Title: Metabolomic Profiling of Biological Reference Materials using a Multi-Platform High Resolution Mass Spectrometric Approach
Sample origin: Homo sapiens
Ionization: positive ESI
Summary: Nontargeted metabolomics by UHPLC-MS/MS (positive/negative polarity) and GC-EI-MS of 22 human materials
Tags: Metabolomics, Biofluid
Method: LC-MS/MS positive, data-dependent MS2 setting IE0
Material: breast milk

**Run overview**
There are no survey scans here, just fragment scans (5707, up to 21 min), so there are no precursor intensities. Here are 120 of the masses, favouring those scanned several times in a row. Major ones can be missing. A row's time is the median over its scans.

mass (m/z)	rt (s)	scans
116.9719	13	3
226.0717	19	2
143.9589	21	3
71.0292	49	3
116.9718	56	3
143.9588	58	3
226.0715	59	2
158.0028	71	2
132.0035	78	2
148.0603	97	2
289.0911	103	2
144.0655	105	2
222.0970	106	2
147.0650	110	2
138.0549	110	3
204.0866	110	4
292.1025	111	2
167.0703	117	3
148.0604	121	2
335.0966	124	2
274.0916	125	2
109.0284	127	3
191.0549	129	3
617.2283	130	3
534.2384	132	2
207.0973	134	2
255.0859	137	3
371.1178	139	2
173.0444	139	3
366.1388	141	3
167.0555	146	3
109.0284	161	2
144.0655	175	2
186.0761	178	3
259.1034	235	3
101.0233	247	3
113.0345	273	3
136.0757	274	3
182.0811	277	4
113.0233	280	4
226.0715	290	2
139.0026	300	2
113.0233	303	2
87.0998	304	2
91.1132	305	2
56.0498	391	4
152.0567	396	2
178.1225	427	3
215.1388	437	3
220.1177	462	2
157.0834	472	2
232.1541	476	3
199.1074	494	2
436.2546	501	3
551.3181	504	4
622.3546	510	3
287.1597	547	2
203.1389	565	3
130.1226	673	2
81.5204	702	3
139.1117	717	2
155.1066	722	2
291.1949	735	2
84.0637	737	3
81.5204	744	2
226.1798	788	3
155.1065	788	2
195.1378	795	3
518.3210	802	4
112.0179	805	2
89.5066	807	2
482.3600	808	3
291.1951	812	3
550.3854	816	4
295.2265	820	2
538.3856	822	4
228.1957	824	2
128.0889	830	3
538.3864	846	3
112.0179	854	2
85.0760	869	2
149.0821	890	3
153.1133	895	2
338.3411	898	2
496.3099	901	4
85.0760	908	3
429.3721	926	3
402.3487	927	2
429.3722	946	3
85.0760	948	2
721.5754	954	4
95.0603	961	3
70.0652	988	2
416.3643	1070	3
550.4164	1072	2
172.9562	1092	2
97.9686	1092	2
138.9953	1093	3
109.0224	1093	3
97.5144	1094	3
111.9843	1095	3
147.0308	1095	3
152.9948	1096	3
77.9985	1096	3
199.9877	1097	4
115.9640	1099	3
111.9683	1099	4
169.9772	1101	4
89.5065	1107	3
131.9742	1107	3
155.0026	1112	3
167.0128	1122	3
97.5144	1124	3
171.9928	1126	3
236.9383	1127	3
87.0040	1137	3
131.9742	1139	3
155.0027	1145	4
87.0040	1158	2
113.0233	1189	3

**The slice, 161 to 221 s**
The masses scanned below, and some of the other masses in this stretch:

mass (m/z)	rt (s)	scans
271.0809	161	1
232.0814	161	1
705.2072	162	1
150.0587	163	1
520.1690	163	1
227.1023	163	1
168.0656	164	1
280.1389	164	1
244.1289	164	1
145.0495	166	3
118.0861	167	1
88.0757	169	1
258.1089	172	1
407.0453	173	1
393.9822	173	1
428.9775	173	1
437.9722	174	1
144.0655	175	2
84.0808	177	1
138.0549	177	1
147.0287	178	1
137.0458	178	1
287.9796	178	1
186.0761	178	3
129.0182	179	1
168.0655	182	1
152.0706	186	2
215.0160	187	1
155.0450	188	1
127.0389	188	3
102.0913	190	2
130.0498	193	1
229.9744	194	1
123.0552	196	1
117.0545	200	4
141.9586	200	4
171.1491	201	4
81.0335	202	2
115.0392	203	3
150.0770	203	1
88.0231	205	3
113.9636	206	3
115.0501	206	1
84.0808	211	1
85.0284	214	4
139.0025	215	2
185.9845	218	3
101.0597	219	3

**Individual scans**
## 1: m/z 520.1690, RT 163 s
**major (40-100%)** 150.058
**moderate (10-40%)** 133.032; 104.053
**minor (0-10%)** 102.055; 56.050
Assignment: Ranked ion formulas (unconfirmed): C18H34NO14S+, score 0.28.

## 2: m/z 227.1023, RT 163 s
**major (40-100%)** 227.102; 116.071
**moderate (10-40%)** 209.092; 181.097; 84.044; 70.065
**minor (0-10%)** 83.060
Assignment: Putatively PyroGlu-Pro (C10H14N2O4, [M+H]+): C1CCN(C(=O)C2CCC(=O)N2)C1C(=O)O.
Annotated peaks:
  70.065: C4H8N+ pyrrolinium (proline/pyrrolidine immonium)
  84.044: C4H6NO+ (*C1CCC(=O)N1)
  116.071: C5H10NO2+
  181.097: C9H13N2O2+ (CH2O2 lost)
  209.092: C10H13N2O3+ (H2O lost)
  227.102: precursor

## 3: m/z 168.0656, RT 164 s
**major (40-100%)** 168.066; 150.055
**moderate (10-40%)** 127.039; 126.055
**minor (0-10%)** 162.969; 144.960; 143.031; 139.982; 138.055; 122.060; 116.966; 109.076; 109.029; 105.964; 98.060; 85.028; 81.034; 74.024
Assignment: Ion formula C8H10NO3+; adduct and structure open.
Annotated peaks:
  98.060: C5H8NO+ (C3H2O2 lost)
  109.029: C6H5O2+ (C2H5NO lost)
  122.060: C7H8NO+ (CH2O2 lost)
  126.055: C6H8NO2+ (C2H2O lost)
  127.039: C6H7O3+ (C2H3N lost)
  150.055: C8H8NO2+ (H2O lost)
  168.066: precursor

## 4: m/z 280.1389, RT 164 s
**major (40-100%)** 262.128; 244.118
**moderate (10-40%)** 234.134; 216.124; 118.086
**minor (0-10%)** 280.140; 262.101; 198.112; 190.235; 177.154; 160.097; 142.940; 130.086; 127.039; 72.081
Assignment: C11H22NO7+; most likely C11H21NO7 as [M+H]+. No structure assigned. Class: Carboxylic acids and derivatives.
Structure candidates for C11H21NO7 [M+H]+, most likely first:
  N-(1-Deoxy-1-fructosyl)valine, CC(C)C(NCC1(O)OC(CO)C(O)C1O)C(=O)O, p=0.15
  CC(C)C(NCC(=O)C(O)C(O)C(O)CO)C(=O)O, p=0.08
  N-(1-deoxy-fructopyranos-1-yl)-valine betaine, CC(C)C(NCC1(O)OCC(O)C(O)C1O)C(=O)O, p=0.07
  none of these, p=0.70
Annotated peaks:
  72.081: C4H10N+
  118.086: C5H12NO2+
  130.086: C6H12NO2+
  160.097: C7H14NO3+
  198.112: C10H16NO3+
  216.124: C10H18NO4+ (CH2O2 + H2O lost)
  234.134: C10H20NO5+ (CH2O2 lost)
  244.118: C11H18NO5+ (2 H2O lost)
  262.128: C11H20NO6+ (H2O lost)
  280.140: precursor

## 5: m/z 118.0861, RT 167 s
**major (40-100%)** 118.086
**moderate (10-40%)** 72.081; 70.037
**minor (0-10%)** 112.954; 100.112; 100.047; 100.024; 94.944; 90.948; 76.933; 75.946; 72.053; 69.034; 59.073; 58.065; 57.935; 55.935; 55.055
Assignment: Ion formula C5H12NO2+; adduct and structure open.
Annotated peaks:
  55.055: C4H7+ (CH5NO2 lost)
  58.065: C3H8N+ (C2H4O2 lost)
  69.034: C4H5O+
  72.081: C4H10N+ (CH2O2 lost)
  118.086: precursor

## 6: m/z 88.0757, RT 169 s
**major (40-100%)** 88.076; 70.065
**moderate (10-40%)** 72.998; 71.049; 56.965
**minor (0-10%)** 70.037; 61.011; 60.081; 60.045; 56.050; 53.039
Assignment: C4H10NO+; most likely C4H9NO as [M+H]+. No structure assigned.
Structure candidates for C4H9NO [M+H]+, most likely first:
  3-iminobutan-2-ol, CC(=N)C(C)O, p=0.09
  4-iminobutan-2-ol, CC(O)CC=N, p=0.08
  4-iminobutan-1-ol, N=CCCCO, p=0.05
  none of these, p=0.78
Annotated peaks:
  53.039: C4H5+ (H2O + NH3 lost)
  56.050: C3H6N+ (CH4O lost)
  70.065: C4H8N+ (H2O lost)
  71.049: C4H7O+ (NH3 lost)
  88.076: precursor

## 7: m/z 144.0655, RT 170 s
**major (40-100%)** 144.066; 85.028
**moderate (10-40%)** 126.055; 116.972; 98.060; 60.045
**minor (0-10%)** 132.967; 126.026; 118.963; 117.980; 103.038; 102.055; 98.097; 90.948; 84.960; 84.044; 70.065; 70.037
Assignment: Ion formula C6H10NO3+; adduct and structure open.
Annotated peaks:
  60.045: C2H6NO+ (C4H4O2 lost)
  84.044: C4H6NO+ (C2H4O2 lost)
  85.028: C4H5O2+ (C2H5NO lost)
  98.060: C5H8NO+ (CH2O2 lost)
  102.055: C4H8NO2+ (C2H2O lost)
  126.055: C6H8NO2+ (H2O lost)
  144.066: precursor

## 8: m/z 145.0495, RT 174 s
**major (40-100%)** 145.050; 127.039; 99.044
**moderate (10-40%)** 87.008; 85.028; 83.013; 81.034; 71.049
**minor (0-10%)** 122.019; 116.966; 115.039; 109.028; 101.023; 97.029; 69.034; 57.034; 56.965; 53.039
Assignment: Level 3: related to the [M+H-H2O]+ ion of Monomethyl glutaric acid, COC(=O)CCCC(=O)O, with +O (+15.9949 Da). (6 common, 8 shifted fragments) Ion formula C6H9O4+. Treat the relationship as a lead only.
Annotated peaks:
  53.039: C4H5+ (C2H4O4 lost)
  57.034: C3H5O+ (C3H4O3 lost)
  69.034: C4H5O+ (C2H4O3 lost)
  71.049: C4H7O+ (C2H2O3 lost)
  81.034: C5H5O+ (CH2O2 + H2O lost)
  85.028: C4H5O2+ (C2H4O2 lost)
  97.029: C5H5O2+ (CH4O2 lost)
  99.044: C5H7O2+ (CH2O2 lost)
  101.023: C4H5O3+ (C2H4O lost)
  115.039: C5H7O3+ (CH2O lost)
  127.039: C6H7O3+ (H2O lost)
  145.050: precursor

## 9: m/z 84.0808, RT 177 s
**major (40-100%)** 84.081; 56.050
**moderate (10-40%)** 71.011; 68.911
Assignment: C5H10N+; most likely C5H9N as [M+H]+. No structure assigned.
Structure candidates for C5H9N [M+H]+, most likely first:
  Pentanenitrile, CCCCC#N, p=0.31
  2-Methylbutyronitrile, CCC(C)C#N, p=0.07
  1-methyl-1-azaspiro[2.2]pentane, CN1CC12CC2, p=0.03
  none of these, p=0.59
Annotated peaks:
  56.050: C3H6N+ (C2H4 lost)
  84.081: precursor

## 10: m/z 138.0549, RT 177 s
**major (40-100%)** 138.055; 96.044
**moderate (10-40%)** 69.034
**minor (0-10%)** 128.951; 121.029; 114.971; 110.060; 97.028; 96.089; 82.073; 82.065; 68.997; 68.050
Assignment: Ion formula C7H8NO2+; adduct and structure open. Possibly formed in the source.
Annotated peaks:
  69.034: C4H5O+ (C3H3NO lost)
  82.065: C5H8N+ (C2O2 lost)
  96.044: C5H6NO+ (C2H2O lost)
  97.028: C5H5O2+ (C2H3N lost)
  110.060: C6H8NO+ (CO lost)
  138.055: precursor

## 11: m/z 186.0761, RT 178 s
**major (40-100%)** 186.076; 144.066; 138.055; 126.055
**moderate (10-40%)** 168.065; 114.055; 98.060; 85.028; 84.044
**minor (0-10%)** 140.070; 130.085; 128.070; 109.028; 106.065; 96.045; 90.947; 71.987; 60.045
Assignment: Ion formula C8H12NO4+; adduct and structure open. Class: Organooxygen compounds.
Annotated peaks:
  60.045: C2H6NO+
  84.044: C4H6NO+
  85.028: C4H5O2+
  96.045: C5H6NO+ (C3H6O3 lost)
  98.060: C5H8NO+ (C3H4O3 lost)
  106.065: C7H8N+ (CH4O4 lost)
  109.028: C6H5O2+ (C2H7NO2 lost)
  114.055: C5H8NO2+ (C3H4O2 lost)
  126.055: C6H8NO2+ (C2H4O2 lost)
  138.055: C7H8NO2+ (CH4O2 lost)
  140.070: C7H10NO2+ (CH2O2 lost)
  144.066: C6H10NO3+ (C2H2O lost)
  168.065: C8H10NO3+ (H2O lost)
  186.076: precursor

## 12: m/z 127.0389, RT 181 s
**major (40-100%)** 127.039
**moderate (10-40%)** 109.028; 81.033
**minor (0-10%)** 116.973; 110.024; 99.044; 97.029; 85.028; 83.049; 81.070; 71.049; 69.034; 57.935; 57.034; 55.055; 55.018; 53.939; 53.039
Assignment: Ion formula C6H7O3+; adduct and structure open.
Annotated peaks:
  53.039: C4H5+ (C2H2O3 lost)
  55.018: C3H3O+ (C3H4O2 lost)
  55.055: C4H7+ (C2O3 lost)
  57.034: C3H5O+ (C3H2O2 lost)
  69.034: C4H5O+ (C2H2O2 lost)
  71.049: C4H7O+ (C2O2 lost)
  81.033: C5H5O+ (CH2O2 lost)
  83.049: C5H7O+ (CO2 lost)
  85.028: C4H5O2+ (C2H2O lost)
  97.029: C5H5O2+ (CH2O lost)
  99.044: C5H7O2+ (CO lost)
  109.028: C6H5O2+ (H2O lost)
  127.039: precursor

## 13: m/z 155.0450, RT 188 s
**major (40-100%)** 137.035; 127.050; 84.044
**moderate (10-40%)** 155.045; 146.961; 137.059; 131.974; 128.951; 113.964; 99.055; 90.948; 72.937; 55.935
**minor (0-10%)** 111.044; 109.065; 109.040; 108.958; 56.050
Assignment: Ion formula C6H7N2O3+; adduct and structure open.
Structure candidates for C6H8N2O4 [M+H-H2O]+, most likely first:
  hydantoin-5-propionic acid, O=C(O)CCC1NC(=O)NC1=O, p=0.23
  none of these, p=0.77
Annotated peaks:
  56.050: C3H6N+ (C3HNO3 lost)
  84.044: C4H6NO+ (C2HNO2 lost)
  99.055: C4H7N2O+ (C2O2 lost)
  109.040: C5H5N2O+ (CH2O2 lost)
  127.050: C5H7N2O2+ (CO lost)
  137.035: C6H5N2O2+ (H2O lost)
  155.045: precursor

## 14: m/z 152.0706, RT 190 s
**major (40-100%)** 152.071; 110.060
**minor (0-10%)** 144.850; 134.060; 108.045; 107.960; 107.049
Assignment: Ion formula C8H10NO2+; adduct and structure open.
Annotated peaks:
  107.049: C7H7O+ (CH3NO lost)
  110.060: C6H8NO+ (C2H2O lost)
  134.060: C8H8NO+ (H2O lost)
  152.071: precursor

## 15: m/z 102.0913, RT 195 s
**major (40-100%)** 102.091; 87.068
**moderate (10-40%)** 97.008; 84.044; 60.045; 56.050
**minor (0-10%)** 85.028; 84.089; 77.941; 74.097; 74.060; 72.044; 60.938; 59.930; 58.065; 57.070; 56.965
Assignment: Ion formula C5H12NO+; adduct and structure open.
Annotated peaks:
  56.050: C3H6N+ (C2H6O lost)
  58.065: C3H8N+ (C2H4O lost)
  60.045: C2H6NO+ (C3H6 lost)
  72.044: C3H6NO+ (C2H6 lost)
  74.060: C3H8NO+ (C2H4 lost)
  102.091: precursor

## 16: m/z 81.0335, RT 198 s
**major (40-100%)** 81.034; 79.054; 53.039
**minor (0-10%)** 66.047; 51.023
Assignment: Ion formula C5H5O+; adduct and structure open.
Annotated peaks:
  53.039: C4H5+ (CO lost)
  81.034: precursor

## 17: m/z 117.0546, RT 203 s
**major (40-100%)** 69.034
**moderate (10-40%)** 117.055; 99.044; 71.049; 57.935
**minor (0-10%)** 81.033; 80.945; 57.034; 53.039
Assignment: C5H9O3+; most likely C5H8O3 as [M+H]+. No structure assigned.
Structure candidates, most likely first:
  3,7-dioxabicyclo[4.1.0]heptan-5-ol, OC1COCC2OC12 as [M+H]+, p=0.05
  2,5-Anhydro-xylitol, OCC1OCC(O)C1O as [M+H-H2O]+, p=0.04
  2-(hydroxymethyl)-2,3-dihydrofuran-3-ol, OCC1OC=CC1O as [M+H]+, p=0.04
  2,6-dioxabicyclo[3.2.0]heptan-4-ol, OC1COC2COC12 as [M+H]+, p=0.03
  none of these, p=0.84
Annotated peaks:
  69.034: C4H5O+ (CH4O2 lost)
  71.049: C4H7O+ (CH2O2 lost)
  99.044: C5H7O2+ (H2O lost)
  117.055: precursor

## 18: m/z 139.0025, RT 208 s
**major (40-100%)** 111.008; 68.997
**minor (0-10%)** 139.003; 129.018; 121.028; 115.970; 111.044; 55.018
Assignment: Ion formula C6H3O4+; adduct and structure open.
Structure candidates for C6H4O5 [M+H-H2O]+, most likely first:
  2-hydroxy-6-oxopyran-4-carboxylic acid, O=C(O)c1cc(O)oc(=O)c1, p=0.05
  4-hydroxy-6-oxopyran-3-carboxylic acid, O=C(O)c1coc(=O)cc1O, p=0.05
  4-hydroxy-6-oxopyran-2-carboxylic acid, O=C(O)c1cc(O)cc(=O)o1, p=0.04
  none of these, p=0.86
Annotated peaks:
  55.018: C3H3O+ (C3O3 lost)
  68.997: C3HO2+ (C3H2O2 lost)
  111.008: C5H3O3+ (CO lost)
  139.003: precursor

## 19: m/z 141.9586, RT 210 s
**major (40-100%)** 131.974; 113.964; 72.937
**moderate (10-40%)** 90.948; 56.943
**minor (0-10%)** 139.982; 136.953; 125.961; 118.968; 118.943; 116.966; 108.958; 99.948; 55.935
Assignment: Reads as inorganic or metal-containing ion.

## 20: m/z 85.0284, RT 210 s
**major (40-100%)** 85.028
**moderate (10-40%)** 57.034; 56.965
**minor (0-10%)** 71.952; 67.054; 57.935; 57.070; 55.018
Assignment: C4H5O2+; most likely C4H4O2 as [M+H]+. No structure assigned.

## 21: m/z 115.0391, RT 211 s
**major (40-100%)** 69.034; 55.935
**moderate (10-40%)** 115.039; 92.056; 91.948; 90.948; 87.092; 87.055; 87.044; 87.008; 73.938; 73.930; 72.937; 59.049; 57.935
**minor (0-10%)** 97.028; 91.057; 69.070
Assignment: Ion formula C5H7O3+; adduct and structure open. A better scan would help confirm this. Much of the strong signal is not assigned to this ion.

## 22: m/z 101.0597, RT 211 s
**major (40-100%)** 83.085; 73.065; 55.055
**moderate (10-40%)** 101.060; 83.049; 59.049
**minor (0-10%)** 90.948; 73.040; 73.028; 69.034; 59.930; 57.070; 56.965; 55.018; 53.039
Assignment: C5H9O2+; most likely C5H8O2 as [M+H]+. No structure assigned.
Structure candidates for C5H8O2 [M+H]+, most likely first:
  Methyl methacrylate, C=C(C)C(=O)OC, p=0.26
  Tiglic acid, CC=C(C)C(=O)O, p=0.05
  none of these, p=0.69
Annotated peaks:
  55.055: C4H7+ (CH2O2 lost)
  57.070: C4H9+ (CO2 lost)
  59.049: C3H7O+ (C2H2O lost)
  69.034: C4H5O+ (CH4O lost)
  73.028: C3H5O2+ (C2H4 lost)
  73.065: C4H9O+ (CO lost)
  83.049: C5H7O+ (H2O lost)
  101.060: precursor

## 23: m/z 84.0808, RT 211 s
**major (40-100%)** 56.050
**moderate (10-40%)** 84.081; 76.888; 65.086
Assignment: C5H10N+; most likely C5H9N as [M+H]+. No structure assigned.
Structure candidates for C5H9N [M+H]+, most likely first:
  Pentanenitrile, CCCCC#N, p=0.31
  2-Methylbutyronitrile, CCC(C)C#N, p=0.06
  none of these, p=0.63
Annotated peaks:
  56.050: C3H6N+ (C2H4 lost)
  84.081: precursor

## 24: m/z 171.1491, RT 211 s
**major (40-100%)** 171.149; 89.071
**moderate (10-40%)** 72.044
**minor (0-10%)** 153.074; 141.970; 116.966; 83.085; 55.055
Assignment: C9H19N2O+; most likely C9H18N2O as [M+H]+. No structure assigned.
Structure candidates for C9H18N2O [M+H]+, most likely first:
  3-Cyclohexyl-1,1-dimethylurea, CN(C)C(=O)NC1CCCCC1, p=0.28
  none of these, p=0.72
Annotated peaks:
  55.055: C4H7+
  72.044: C3H6NO+ (C6H13N lost)
  83.085: C6H11+ (C3H8N2O lost)
  89.071: C3H9N2O+ (C6H10 lost)
  171.149: precursor

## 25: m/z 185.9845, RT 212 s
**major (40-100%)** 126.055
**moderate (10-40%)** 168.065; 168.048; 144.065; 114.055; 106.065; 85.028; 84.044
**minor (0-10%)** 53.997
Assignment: Likely iron adduct ion: FeC5H8NO3+. A better scan would help confirm this.

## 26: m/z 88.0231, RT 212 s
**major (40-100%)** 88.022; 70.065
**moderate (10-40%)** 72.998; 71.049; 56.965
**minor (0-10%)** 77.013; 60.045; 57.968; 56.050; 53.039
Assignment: By mass alone: 56.050 C3H6N+.

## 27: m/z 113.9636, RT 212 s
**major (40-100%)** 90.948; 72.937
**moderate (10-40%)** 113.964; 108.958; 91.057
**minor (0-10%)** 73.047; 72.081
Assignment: Likely iron adduct ion: FeC2H4NO+.

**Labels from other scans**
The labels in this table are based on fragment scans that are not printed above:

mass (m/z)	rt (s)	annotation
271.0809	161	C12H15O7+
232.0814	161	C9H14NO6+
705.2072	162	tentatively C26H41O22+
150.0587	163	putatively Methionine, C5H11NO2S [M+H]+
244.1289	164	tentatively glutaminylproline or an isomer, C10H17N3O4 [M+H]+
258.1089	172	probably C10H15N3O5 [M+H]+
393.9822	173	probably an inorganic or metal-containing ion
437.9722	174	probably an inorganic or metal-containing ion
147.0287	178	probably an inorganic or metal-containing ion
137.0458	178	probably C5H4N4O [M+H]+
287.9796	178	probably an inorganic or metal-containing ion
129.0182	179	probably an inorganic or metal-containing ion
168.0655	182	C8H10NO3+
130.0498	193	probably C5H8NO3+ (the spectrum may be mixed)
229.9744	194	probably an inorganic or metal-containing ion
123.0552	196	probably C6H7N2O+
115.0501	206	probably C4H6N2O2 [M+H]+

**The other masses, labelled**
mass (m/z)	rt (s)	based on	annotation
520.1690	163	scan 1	no label
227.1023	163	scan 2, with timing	putatively PyroGlu-Pro, C10H14N2O4 [M+H]+, though it may just be [M+H-NH3]+ of the molecule that gives 244.1289 (tentatively glutaminylproline or an isomer)
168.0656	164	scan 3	C8H10NO3+
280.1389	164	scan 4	probably C11H21NO7 [M+H]+
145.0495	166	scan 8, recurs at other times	C6H9O4+ (perhaps background, or a peak's tail)
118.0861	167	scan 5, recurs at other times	C5H12NO2+ (perhaps background, or a peak's tail)
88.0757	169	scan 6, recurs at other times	probably C4H9NO [M+H]+ (perhaps background, or a peak's tail)
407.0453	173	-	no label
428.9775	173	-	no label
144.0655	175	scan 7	C6H10NO3+
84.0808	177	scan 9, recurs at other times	probably C5H9N [M+H]+ (perhaps background, or a peak's tail)
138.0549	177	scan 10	C7H8NO2+
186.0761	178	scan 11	C8H12NO4+
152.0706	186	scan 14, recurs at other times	C8H10NO2+ (perhaps background, or a peak's tail)
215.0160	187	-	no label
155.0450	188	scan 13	C6H7N2O3+
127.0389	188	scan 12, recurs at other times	C6H7O3+ (perhaps background, or a peak's tail)
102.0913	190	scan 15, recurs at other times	C5H12NO+ (perhaps background, or a peak's tail)
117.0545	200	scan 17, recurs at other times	probably C5H8O3 [M+H]+ (perhaps background, or a peak's tail)
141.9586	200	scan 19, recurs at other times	probably an inorganic or metal-containing ion (perhaps background, or a peak's tail)
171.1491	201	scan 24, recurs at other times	probably C9H18N2O [M+H]+ (perhaps background, or a peak's tail)
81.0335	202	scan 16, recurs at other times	C5H5O+ (perhaps background, or a peak's tail)
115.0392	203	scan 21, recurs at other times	probably C5H7O3+ (the spectrum may be mixed) (perhaps background, or a peak's tail)
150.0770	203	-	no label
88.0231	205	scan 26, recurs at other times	no label (perhaps background, or a peak's tail)
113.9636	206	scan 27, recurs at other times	probably an iron adduct ion (perhaps background, or a peak's tail)
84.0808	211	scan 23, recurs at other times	probably C5H9N [M+H]+ (perhaps background, or a peak's tail)
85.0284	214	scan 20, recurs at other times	probably C4H4O2 [M+H]+ (perhaps background, or a peak's tail)
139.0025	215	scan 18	C6H3O4+
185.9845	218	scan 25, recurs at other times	probably an iron adduct ion (perhaps background, or a peak's tail)
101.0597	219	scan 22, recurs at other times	probably C5H8O2 [M+H]+ (perhaps background, or a peak's tail)